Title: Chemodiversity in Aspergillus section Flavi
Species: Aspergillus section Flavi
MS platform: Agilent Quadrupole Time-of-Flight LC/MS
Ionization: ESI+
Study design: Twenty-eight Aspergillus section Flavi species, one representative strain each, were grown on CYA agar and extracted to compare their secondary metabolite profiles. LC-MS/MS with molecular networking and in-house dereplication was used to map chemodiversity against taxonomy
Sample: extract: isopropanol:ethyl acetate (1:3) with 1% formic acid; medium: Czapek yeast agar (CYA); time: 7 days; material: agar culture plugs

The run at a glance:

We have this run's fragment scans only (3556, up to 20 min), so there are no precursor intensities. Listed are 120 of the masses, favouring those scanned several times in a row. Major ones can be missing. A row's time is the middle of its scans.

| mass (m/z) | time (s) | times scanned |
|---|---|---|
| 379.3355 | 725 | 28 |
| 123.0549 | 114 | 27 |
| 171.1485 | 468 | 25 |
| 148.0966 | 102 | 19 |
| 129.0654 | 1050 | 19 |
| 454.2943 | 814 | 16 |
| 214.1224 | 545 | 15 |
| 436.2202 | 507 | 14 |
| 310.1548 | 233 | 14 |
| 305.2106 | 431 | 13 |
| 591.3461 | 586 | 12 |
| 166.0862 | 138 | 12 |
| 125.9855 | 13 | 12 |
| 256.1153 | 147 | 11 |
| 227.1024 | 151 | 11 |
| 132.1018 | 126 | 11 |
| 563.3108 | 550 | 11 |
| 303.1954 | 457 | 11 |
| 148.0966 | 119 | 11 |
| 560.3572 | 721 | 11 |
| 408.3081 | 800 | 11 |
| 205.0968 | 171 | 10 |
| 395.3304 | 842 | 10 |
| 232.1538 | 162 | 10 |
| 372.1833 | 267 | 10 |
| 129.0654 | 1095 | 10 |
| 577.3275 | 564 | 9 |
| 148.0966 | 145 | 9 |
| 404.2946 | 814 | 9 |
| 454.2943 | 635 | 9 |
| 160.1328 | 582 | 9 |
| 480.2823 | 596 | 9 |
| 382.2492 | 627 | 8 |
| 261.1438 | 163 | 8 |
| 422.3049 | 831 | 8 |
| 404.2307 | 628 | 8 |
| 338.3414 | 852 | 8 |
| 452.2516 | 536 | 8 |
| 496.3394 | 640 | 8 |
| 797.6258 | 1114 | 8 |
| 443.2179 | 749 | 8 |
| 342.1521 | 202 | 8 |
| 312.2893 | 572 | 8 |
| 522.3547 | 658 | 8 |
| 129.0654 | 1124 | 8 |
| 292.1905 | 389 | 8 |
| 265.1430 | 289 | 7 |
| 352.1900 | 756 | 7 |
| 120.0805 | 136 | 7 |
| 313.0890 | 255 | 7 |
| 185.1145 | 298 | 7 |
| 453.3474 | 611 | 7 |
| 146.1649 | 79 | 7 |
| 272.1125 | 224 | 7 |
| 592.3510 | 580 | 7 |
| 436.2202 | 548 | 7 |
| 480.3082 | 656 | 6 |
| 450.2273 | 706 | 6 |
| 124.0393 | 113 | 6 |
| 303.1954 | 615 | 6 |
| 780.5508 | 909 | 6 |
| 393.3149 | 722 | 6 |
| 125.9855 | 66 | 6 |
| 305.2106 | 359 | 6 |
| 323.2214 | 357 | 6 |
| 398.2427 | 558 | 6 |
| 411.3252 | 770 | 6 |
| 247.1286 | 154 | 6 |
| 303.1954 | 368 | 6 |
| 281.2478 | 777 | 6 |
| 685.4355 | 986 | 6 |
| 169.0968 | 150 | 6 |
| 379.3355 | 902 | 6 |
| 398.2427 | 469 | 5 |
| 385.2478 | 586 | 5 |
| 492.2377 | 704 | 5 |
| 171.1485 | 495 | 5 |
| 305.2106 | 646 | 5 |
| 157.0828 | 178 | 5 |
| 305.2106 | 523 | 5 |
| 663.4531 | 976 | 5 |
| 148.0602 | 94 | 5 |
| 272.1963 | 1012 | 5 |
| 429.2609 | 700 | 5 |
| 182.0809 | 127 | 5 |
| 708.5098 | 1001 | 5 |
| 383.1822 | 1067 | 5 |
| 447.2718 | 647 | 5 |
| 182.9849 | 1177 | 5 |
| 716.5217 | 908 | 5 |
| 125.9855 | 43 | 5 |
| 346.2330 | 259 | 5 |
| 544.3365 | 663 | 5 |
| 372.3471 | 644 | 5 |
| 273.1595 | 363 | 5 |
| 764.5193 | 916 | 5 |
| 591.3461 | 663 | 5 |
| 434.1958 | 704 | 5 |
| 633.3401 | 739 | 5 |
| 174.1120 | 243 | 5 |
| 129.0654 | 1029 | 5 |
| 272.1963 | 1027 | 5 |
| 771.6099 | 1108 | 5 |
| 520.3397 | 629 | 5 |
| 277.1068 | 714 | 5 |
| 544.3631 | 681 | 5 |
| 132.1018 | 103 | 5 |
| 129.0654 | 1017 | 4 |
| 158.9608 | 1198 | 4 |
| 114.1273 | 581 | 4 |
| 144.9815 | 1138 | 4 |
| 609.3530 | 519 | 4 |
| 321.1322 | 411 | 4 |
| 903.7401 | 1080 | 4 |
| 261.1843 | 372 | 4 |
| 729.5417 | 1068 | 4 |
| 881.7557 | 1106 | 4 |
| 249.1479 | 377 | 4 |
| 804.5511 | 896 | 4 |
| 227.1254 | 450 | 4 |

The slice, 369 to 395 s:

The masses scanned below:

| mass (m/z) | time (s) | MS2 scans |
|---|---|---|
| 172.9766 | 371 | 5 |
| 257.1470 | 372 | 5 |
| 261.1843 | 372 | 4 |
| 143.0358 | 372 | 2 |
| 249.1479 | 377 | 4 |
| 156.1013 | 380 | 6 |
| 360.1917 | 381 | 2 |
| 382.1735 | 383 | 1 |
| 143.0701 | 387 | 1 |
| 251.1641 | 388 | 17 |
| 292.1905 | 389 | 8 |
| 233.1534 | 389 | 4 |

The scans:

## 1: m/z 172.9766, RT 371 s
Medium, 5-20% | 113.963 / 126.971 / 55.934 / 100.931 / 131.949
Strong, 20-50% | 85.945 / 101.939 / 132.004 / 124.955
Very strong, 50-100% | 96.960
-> Reads as inorganic or metal-containing ion. Estimated probability 0.80.

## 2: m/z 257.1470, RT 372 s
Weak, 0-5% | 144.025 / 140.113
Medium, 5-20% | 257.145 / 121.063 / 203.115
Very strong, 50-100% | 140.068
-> Tentative composition C10H22N2NaO4+. Estimated probability 0.87.
Annotated peaks: 140.068 C5H11NNaO2+; 257.145 C10H22N2NaO4+ precursor

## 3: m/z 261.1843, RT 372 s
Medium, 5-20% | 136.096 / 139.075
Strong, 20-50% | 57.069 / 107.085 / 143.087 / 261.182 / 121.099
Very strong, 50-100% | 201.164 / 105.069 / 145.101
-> The ion is C17H25O2+. Estimated probability 0.99.
Annotated peaks: 57.069 C4H9+; 105.069 C8H9+; 107.085 C8H11+; 139.075 C8H11O2+; 145.101 C11H13+; 201.164 C15H21+ loss of C2H4O2; 261.182 C17H25O2+ precursor

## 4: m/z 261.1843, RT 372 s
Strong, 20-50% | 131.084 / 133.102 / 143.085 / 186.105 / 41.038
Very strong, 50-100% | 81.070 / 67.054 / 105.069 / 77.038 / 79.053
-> The ion is C17H25O2+. Estimated probability 1.00.
Annotated peaks: 41.038 C3H5+; 67.054 C5H7+; 77.038 C6H5+; 79.053 C6H7+; 81.070 C6H9+; 105.069 C8H9+; 131.084 C10H11+; 143.085 C11H11+

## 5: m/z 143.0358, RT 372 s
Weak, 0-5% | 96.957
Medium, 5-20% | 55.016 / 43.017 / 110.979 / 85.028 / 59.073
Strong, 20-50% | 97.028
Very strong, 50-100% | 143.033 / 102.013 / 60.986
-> Formula: undetermined. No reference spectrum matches.

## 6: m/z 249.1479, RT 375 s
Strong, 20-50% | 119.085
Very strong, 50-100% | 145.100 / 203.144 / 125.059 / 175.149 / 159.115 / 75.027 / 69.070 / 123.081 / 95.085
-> The ion is C15H21O3+. Estimated probability 1.00.
Annotated peaks: 69.070 C5H9+; 95.085 C7H11+; 119.085 C9H11+; 123.081 C8H11O+; 125.059 C7H9O2+; 145.100 C11H13+

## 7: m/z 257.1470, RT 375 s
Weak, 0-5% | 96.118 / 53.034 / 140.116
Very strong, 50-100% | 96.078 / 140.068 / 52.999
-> The ion is C10H22N2NaO4+. Estimated probability 0.98.
Annotated peaks: 52.999 CH2NaO+; 96.078 C4H11NNa+; 140.068 C5H11NNaO2+

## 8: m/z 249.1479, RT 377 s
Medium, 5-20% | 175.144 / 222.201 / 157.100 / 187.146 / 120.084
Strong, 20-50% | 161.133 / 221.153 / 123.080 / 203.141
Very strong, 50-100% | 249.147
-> The ion is C15H21O3+. Estimated probability 0.99.
Chance of each structure for C15H20O3 [M+H]+: 1,2-Dihydro-alpha-santonin, CC1=C2C3OC(=O)C(C)C3CCC2(C)CCC1=O 13%; not listed 87%
Annotated peaks: 123.080 C8H11O+; 157.100 C12H13+ loss of C3H8O3; 161.133 C12H17+ loss of C3H4O3; 221.153 C14H21O2+ loss of CO; 249.147 C15H21O3+ precursor

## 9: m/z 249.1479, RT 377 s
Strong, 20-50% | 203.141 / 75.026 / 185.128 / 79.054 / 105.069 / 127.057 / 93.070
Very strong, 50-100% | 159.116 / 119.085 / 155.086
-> The ion is C15H21O3+. Estimated probability 1.00.
Annotated peaks: 79.054 C6H7+; 93.070 C7H9+; 119.085 C9H11+; 155.086 C12H11+; 159.116 C12H15+ loss of C3H6O3

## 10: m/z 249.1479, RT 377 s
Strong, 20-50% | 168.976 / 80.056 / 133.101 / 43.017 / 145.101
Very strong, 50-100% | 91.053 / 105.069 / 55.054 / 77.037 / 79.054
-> The ion is C15H21O3+. Estimated probability 1.00.
Annotated peaks: 43.017 C2H3O+; 55.054 C4H7+; 79.054 C6H7+; 91.053 C7H7+; 105.069 C8H9+; 133.101 C10H13+; 145.101 C11H13+

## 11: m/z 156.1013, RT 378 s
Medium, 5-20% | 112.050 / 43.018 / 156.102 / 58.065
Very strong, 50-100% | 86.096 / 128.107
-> The ion is C8H14NO2+. Estimated probability 0.99.
Chance of each structure: N-acetyl-l-leucine, CC(=O)NC(CC(C)C)C(=O)O as [M+H-H2O]+ 28%; N-Acetyl-allo-isoleucine, CCC(C)C(NC(C)=O)C(=O)O as [M+H-H2O]+ 8%; 2-methyl-4-(2-methylpropyl)-4H-1,3-oxazol-5-one, CC1=NC(CC(C)C)C(=O)O1 as [M+H]+ 5%; 4-[(2S)-butan-2-yl]-2-methyl-4H-1,3-oxazol-5-one, CCC(C)C1N=C(C)OC1=O as [M+H]+ 5%; 4-butyl-2-methyl-4H-1,3-oxazol-5-one, CCCCC1N=C(C)OC1=O as [M+H]+ 4%; not listed 50%
Annotated peaks: 43.018 C2H3O+; 58.065 C3H8N+ loss of C5H6O2; 86.096 C5H12N+ loss of C3H2O2; 128.107 C7H14NO+ loss of CO; 156.102 C8H14NO2+ precursor

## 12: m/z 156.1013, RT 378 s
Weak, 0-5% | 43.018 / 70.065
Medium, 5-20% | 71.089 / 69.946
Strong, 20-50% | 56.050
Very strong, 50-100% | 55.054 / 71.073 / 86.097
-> The ion is C8H14NO2+. Estimated probability 0.95.
Chance of each structure for C8H15NO3 [M+H-H2O]+: 2-[acetyl(methyl)amino]-3-methylbutanoic acid, CC(=O)N(C)C(C(=O)O)C(C)C 19%; not listed 81%
Annotated peaks: 55.054 C4H7+; 56.050 C3H6N+; 86.097 C5H12N+ loss of C3H2O2

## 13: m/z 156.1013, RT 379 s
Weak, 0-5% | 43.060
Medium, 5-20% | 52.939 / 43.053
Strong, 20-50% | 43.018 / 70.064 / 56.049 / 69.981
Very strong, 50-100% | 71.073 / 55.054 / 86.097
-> The ion is C8H14NO2+. Estimated probability 0.96.
Annotated peaks: 43.018 C2H3O+; 55.054 C4H7+; 56.049 C3H6N+; 70.064 C4H8N+ loss of C4H6O2; 86.097 C5H12N+ loss of C3H2O2

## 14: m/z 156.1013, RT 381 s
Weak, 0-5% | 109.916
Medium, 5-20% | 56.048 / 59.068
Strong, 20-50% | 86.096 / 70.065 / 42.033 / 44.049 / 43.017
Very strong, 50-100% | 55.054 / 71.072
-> The ion is C8H14NO2+. Estimated probability 0.96.
Annotated peaks: 42.033 C2H4N+; 43.017 C2H3O+; 44.049 C2H6N+; 55.054 C4H7+; 56.048 C3H6N+; 70.065 C4H8N+ loss of C4H6O2; 86.096 C5H12N+ loss of C3H2O2

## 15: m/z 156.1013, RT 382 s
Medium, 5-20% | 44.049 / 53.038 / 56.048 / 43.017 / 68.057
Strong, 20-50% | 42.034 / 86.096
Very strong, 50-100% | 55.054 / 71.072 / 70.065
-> The ion is C8H14NO2+. Estimated probability 0.96.
Annotated peaks: 42.034 C2H4N+; 43.017 C2H3O+; 44.049 C2H6N+; 53.038 C4H5+; 55.054 C4H7+; 56.048 C3H6N+; 70.065 C4H8N+ loss of C4H6O2; 86.096 C5H12N+ loss of C3H2O2

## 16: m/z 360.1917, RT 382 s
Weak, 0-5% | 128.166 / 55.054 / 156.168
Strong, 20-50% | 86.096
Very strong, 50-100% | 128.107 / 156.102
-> Fragments with one fitting formula: 156.102 C8H14NO2+, 86.096 C5H12N+. Often a marker: 86.096 (leucine or isoleucine immonium); isomers are possible. Formula: undetermined. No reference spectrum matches.

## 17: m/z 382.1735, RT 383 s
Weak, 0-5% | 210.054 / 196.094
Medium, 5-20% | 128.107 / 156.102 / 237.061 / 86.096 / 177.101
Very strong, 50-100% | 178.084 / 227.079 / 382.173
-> Tentative composition C19H25N3NaO4+. Estimated probability 0.55.
Annotated peaks: 86.096 C5H12N+; 128.107 C7H14NO+; 156.102 C8H14NO2+; 177.101 C10H13N2O+; 178.084 C8H13NNaO2+; 196.094 C8H15NNaO3+; 210.054 C13H8NO2+; 227.079 C11H12N2NaO2+; 382.173 C19H25N3NaO4+ precursor

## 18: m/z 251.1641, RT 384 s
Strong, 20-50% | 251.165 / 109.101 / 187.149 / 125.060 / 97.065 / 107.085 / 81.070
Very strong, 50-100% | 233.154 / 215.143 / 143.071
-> Ion C15H23O3+, likely [M+H]+ of C15H22O3; structure open. Estimated probability 0.90. Class: Prenol lipids.
Annotated peaks: 81.070 C6H9+; 97.065 C6H9O+; 107.085 C8H11+; 109.101 C8H13+; 125.060 C7H9O2+; 143.071 C7H11O3+; 215.143 C15H19O+ loss of 2 H2O; 233.154 C15H21O2+ loss of H2O; 251.165 C15H23O3+ precursor

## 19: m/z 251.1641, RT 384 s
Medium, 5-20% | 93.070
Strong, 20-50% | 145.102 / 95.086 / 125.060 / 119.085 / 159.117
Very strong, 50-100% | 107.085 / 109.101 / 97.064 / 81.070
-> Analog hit: 2-Methyl-6-methylidene-9-propan-2-yl-11-oxatricyclo[6.2.1.01,5]undecan-8-ol | C=C1CC2(O)OC3(CC2C(C)C)C(C)CCC13 | [M+H-H2O]+ | delta +31.9898 | +O2. Ion formula C15H23O3+. The formula is firmer than the structure.
Annotated peaks: 81.070 C6H9+; 93.070 C7H9+; 95.086 C7H11+; 97.064 C6H9O+; 107.085 C8H11+; 109.101 C8H13+; 119.085 C9H11+; 125.060 C7H9O2+; 145.102 C11H13+; 159.117 C12H15+ loss of C3H8O3

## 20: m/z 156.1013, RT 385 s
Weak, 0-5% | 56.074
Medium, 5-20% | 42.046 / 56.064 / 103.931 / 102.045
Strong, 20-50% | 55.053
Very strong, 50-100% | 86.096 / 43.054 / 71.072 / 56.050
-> The ion is C8H14NO2+. Estimated probability 0.95.
Chance of each structure for C8H15NO3 [M+H-H2O]+: 2-[acetyl(methyl)amino]-3-methylbutanoic acid, CC(=O)N(C)C(C(=O)O)C(C)C 19%; not listed 81%
Annotated peaks: 43.054 C3H7+; 55.053 C4H7+; 56.050 C3H6N+; 86.096 C5H12N+ loss of C3H2O2

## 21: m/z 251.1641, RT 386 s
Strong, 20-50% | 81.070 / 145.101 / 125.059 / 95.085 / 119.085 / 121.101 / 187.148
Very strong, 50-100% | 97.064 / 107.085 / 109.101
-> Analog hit: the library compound | CC1CCC2(CO)C(C(=O)O)=CCCC2C1(C)CCC(CO)CCO | [M+H-2H2O]+ | delta -68.0626 | -C5H8. Ion formula C15H23O3+. The formula is firmer than the structure.
Annotated peaks: 81.070 C6H9+; 95.085 C7H11+; 97.064 C6H9O+; 107.085 C8H11+; 109.101 C8H13+; 119.085 C9H11+; 121.101 C9H13+; 145.101 C11H13+; 187.148 C14H19+ loss of CH2O2 + H2O

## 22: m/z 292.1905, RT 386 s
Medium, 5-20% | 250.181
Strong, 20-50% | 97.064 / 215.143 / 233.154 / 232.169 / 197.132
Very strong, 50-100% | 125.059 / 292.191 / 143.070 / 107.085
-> The ion is C17H26NO3+. Estimated probability 0.99.
Annotated peaks: 97.064 C6H9O+; 107.085 C8H11+; 125.059 C7H9O2+; 143.070 C7H11O3+; 197.132 C15H17+; 215.143 C15H19O+ loss of C2H7NO2; 232.169 C15H22NO+ loss of C2H4O2; 233.154 C15H21O2+ loss of C2H5NO; 292.191 C17H26NO3+ precursor

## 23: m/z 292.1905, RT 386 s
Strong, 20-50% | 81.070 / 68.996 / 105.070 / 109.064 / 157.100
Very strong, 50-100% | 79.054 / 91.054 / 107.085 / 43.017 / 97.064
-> Ion C17H26NO3+, likely [M+H]+ of C17H25NO3; structure open. Estimated probability 0.91.
Chance of each structure for C17H25NO3 [M+H]+: C=C1OC2(C)C(CC)C(=O)NC12C(O)C1(C)C=CCCC1 7%; CC=CC(C)=CC(C)C(=O)CCCC1CC(=O)NC(=O)C1 (in silico) 3%; not listed 90%
Annotated peaks: 43.017 C2H3O+; 68.996 C3HO2+; 79.054 C6H7+; 81.070 C6H9+; 91.054 C7H7+; 97.064 C6H9O+; 105.070 C8H9+; 107.085 C8H11+; 109.064 C7H9O+; 157.100 C12H13+

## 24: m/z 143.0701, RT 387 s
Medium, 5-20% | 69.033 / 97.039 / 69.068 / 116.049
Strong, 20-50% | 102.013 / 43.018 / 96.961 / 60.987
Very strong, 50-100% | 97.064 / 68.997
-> Ion C7H11O3+, likely [M+H]+ of C7H10O3; structure open. Estimated probability 0.90.
Chance of each structure for C7H10O3 [M+H]+: 5-Ethyl-3-hydroxy-4-methyl-2(5H)-furanone, (+)-, CCC1OC(=O)C(O)=C1C 10%; 3-hydroxy-2-propyl-2H-furan-5-one, CCCC1OC(=O)C=C1O 5%; not listed 85%
Annotated peaks: 43.018 C2H3O+; 68.997 C3HO2+ loss of C4H10O; 69.033 C4H5O+ loss of C3H6O2; 97.064 C6H9O+ loss of CH2O2

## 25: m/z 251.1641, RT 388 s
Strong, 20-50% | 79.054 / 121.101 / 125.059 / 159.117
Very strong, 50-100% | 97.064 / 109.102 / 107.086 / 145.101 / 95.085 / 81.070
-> Ion C15H23O3+, likely [M+H]+ of C15H22O3; structure open. Estimated probability 0.94.
Chance of each structure for C15H22O3 [M+H]+: isotrichodermol, CC1=CC2OC3C(O)CC(C)(C2(C)CC1)C31CO1 14%; not listed 86%
Annotated peaks: 79.054 C6H7+; 81.070 C6H9+; 95.085 C7H11+; 97.064 C6H9O+; 107.086 C8H11+; 109.102 C8H13+; 121.101 C9H13+; 125.059 C7H9O2+; 145.101 C11H13+; 159.117 C12H15+ loss of C3H8O3

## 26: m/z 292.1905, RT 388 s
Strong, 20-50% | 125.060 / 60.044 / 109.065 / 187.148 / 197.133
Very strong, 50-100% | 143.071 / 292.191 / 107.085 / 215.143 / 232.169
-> The ion is C17H26NO3+. Estimated probability 0.99.
Annotated peaks: 60.044 C2H6NO+; 107.085 C8H11+; 109.065 C7H9O+; 125.060 C7H9O2+; 143.071 C7H11O3+; 187.148 C14H19+; 215.143 C15H19O+ loss of C2H7NO2; 232.169 C15H22NO+ loss of C2H4O2; 292.191 C17H26NO3+ precursor

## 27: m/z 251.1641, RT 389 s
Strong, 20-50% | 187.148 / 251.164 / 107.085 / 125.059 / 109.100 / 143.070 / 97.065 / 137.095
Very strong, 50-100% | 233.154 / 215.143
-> The ion is C15H23O3+. Estimated probability 1.00.
Annotated peaks: 97.065 C6H9O+; 107.085 C8H11+; 109.100 C8H13+; 125.059 C7H9O2+; 137.095 C9H13O+; 143.070 C7H11O3+; 187.148 C14H19+ loss of CH2O2 + H2O; 215.143 C15H19O+ loss of 2 H2O; 233.154 C15H21O2+ loss of H2O; 251.164 C15H23O3+ precursor

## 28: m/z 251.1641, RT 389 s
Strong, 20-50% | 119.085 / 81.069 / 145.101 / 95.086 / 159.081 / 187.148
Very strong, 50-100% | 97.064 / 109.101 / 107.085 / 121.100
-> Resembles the [M+H]+ spectrum of 7-methylidene-10-oxo-4-propan-2-ylundec-5-enoic acid (C=C(C=CC(CCC(=O)O)C(C)C)CCC(C)=O, m/z 253.1798); the precursor differs by -H2. That gives C15H22O3 ([M+H]+). The link is tentative.
Annotated peaks: 81.069 C6H9+; 95.086 C7H11+; 97.064 C6H9O+; 107.085 C8H11+; 109.101 C8H13+; 119.085 C9H11+; 121.100 C9H13+; 145.101 C11H13+; 187.148 C14H19+ loss of CH2O2 + H2O

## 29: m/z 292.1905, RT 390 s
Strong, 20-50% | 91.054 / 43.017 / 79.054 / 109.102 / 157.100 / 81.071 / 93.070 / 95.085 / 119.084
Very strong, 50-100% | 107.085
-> Ion C17H26NO3+, likely [M+H]+ of C17H25NO3; structure open. Estimated probability 0.91.
Chance of each structure for C17H25NO3 [M+H]+: C=C1OC2(C)C(CC)C(=O)NC12C(O)C1(C)C=CCCC1 7%; CC=CC(C)=CC(C)C(=O)CCCC1CC(=O)NC(=O)C1 (in silico) 3%; not listed 90%
Annotated peaks: 43.017 C2H3O+; 79.054 C6H7+; 91.054 C7H7+; 93.070 C7H9+; 95.085 C7H11+; 107.085 C8H11+; 109.102 C8H13+; 119.084 C9H11+; 157.100 C12H13+

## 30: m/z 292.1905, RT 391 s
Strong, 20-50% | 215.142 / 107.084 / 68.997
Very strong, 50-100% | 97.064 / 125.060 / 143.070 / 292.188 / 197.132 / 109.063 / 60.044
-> Ion C17H26NO3+, likely [M+H]+ of C17H25NO3; structure open. Estimated probability 0.91.
Chance of each structure for C17H25NO3 [M+H]+: C=C1CCCC2(C)CC3OC(=O)C(CNC(C)=O)C3CC12 (in silico) 20%; CC(=O)N1CC23OC(CC2CC12CCCCCC2)C1OC13 9%; not listed 71%
Annotated peaks: 60.044 C2H6NO+; 68.997 C3HO2+; 97.064 C6H9O+; 107.084 C8H11+; 125.060 C7H9O2+; 143.070 C7H11O3+; 197.132 C15H17+; 215.142 C15H19O+ loss of C2H7NO2; 292.188 C17H26NO3+ precursor

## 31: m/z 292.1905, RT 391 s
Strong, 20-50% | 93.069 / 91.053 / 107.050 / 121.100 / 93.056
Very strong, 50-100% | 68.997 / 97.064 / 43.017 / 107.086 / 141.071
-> The ion is C17H26NO3+. Estimated probability 0.95.
Annotated peaks: 43.017 C2H3O+; 68.997 C3HO2+; 91.053 C7H7+; 93.056 C6H7N+•; 93.069 C7H9+; 97.064 C6H9O+; 107.086 C8H11+

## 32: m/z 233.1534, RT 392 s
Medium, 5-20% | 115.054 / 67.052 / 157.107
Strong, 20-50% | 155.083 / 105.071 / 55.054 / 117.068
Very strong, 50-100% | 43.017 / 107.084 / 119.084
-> Comes out with scan 18, and together they fit one molecule, C15H22O3, as [M+H]+ there and [M+H-H2O]+ here. The ion is then C15H21O2+.
Annotated peaks: 43.017 C2H3O+; 55.054 C4H7+; 115.054 C9H7+; 119.084 C9H11+

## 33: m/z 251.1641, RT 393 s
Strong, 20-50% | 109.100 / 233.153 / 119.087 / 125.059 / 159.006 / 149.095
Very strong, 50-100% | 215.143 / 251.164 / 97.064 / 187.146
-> The ion is C15H23O3+. Estimated probability 0.99.
Chance of each structure for C15H22O3 [M+H]+: Piperdial, CC1C=C(C=O)C(C=O)C(O)C2CC(C)(C)CC12 7%; Warburganal, CC1(C)CCCC2(C)C1CC=C(C=O)C2(O)C=O 5%; Acaciicolinol E, C=C1C(O)C(O)CC(C)(C)C12CC=C(C=O)CC2 4%; not listed 84%
Annotated peaks: 97.064 C6H9O+; 109.100 C8H13+; 125.059 C7H9O2+; 149.095 C10H13O+; 215.143 C15H19O+ loss of 2 H2O; 233.153 C15H21O2+ loss of H2O; 251.164 C15H23O3+ precursor

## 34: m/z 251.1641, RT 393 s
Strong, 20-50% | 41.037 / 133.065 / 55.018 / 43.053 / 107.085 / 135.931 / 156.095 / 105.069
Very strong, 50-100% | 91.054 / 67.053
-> The ion is C15H23O3+. Estimated probability 0.99.
Annotated peaks: 55.018 C3H3O+; 67.053 C5H7+; 91.054 C7H7+; 105.069 C8H9+; 107.085 C8H11+; 133.065 C9H9O+

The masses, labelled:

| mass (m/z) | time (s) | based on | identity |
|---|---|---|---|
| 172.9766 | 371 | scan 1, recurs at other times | probably an inorganic or metal-containing ion (perhaps background, or a peak's tail) |
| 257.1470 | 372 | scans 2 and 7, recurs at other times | tentatively C10H22N2NaO4+ (perhaps background, or a peak's tail) |
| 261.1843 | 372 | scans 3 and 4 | C17H25O2+ |
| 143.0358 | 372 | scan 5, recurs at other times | not assigned (perhaps background, or a peak's tail) |
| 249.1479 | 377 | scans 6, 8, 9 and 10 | C15H21O3+ |
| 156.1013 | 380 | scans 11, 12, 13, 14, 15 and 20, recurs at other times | C8H14NO2+ (perhaps background, or a peak's tail) |
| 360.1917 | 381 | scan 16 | not assigned |
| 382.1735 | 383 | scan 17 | tentatively C19H25N3NaO4+ |
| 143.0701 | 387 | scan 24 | probably C7H10O3 [M+H]+ |
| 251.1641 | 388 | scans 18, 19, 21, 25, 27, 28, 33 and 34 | probably C15H22O3 [M+H]+ |
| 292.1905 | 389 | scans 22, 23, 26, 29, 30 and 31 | probably C17H25NO3 [M+H]+ |
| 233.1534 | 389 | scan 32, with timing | probably [M+H-H2O]+ of the molecule that gives 251.1641 (C15H22O3) |

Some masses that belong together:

- At 388 s, 2 masses probably come from one molecule, C15H22O3: 251.1641 [M+H]+ and 233.1534 [M+H-H2O]+.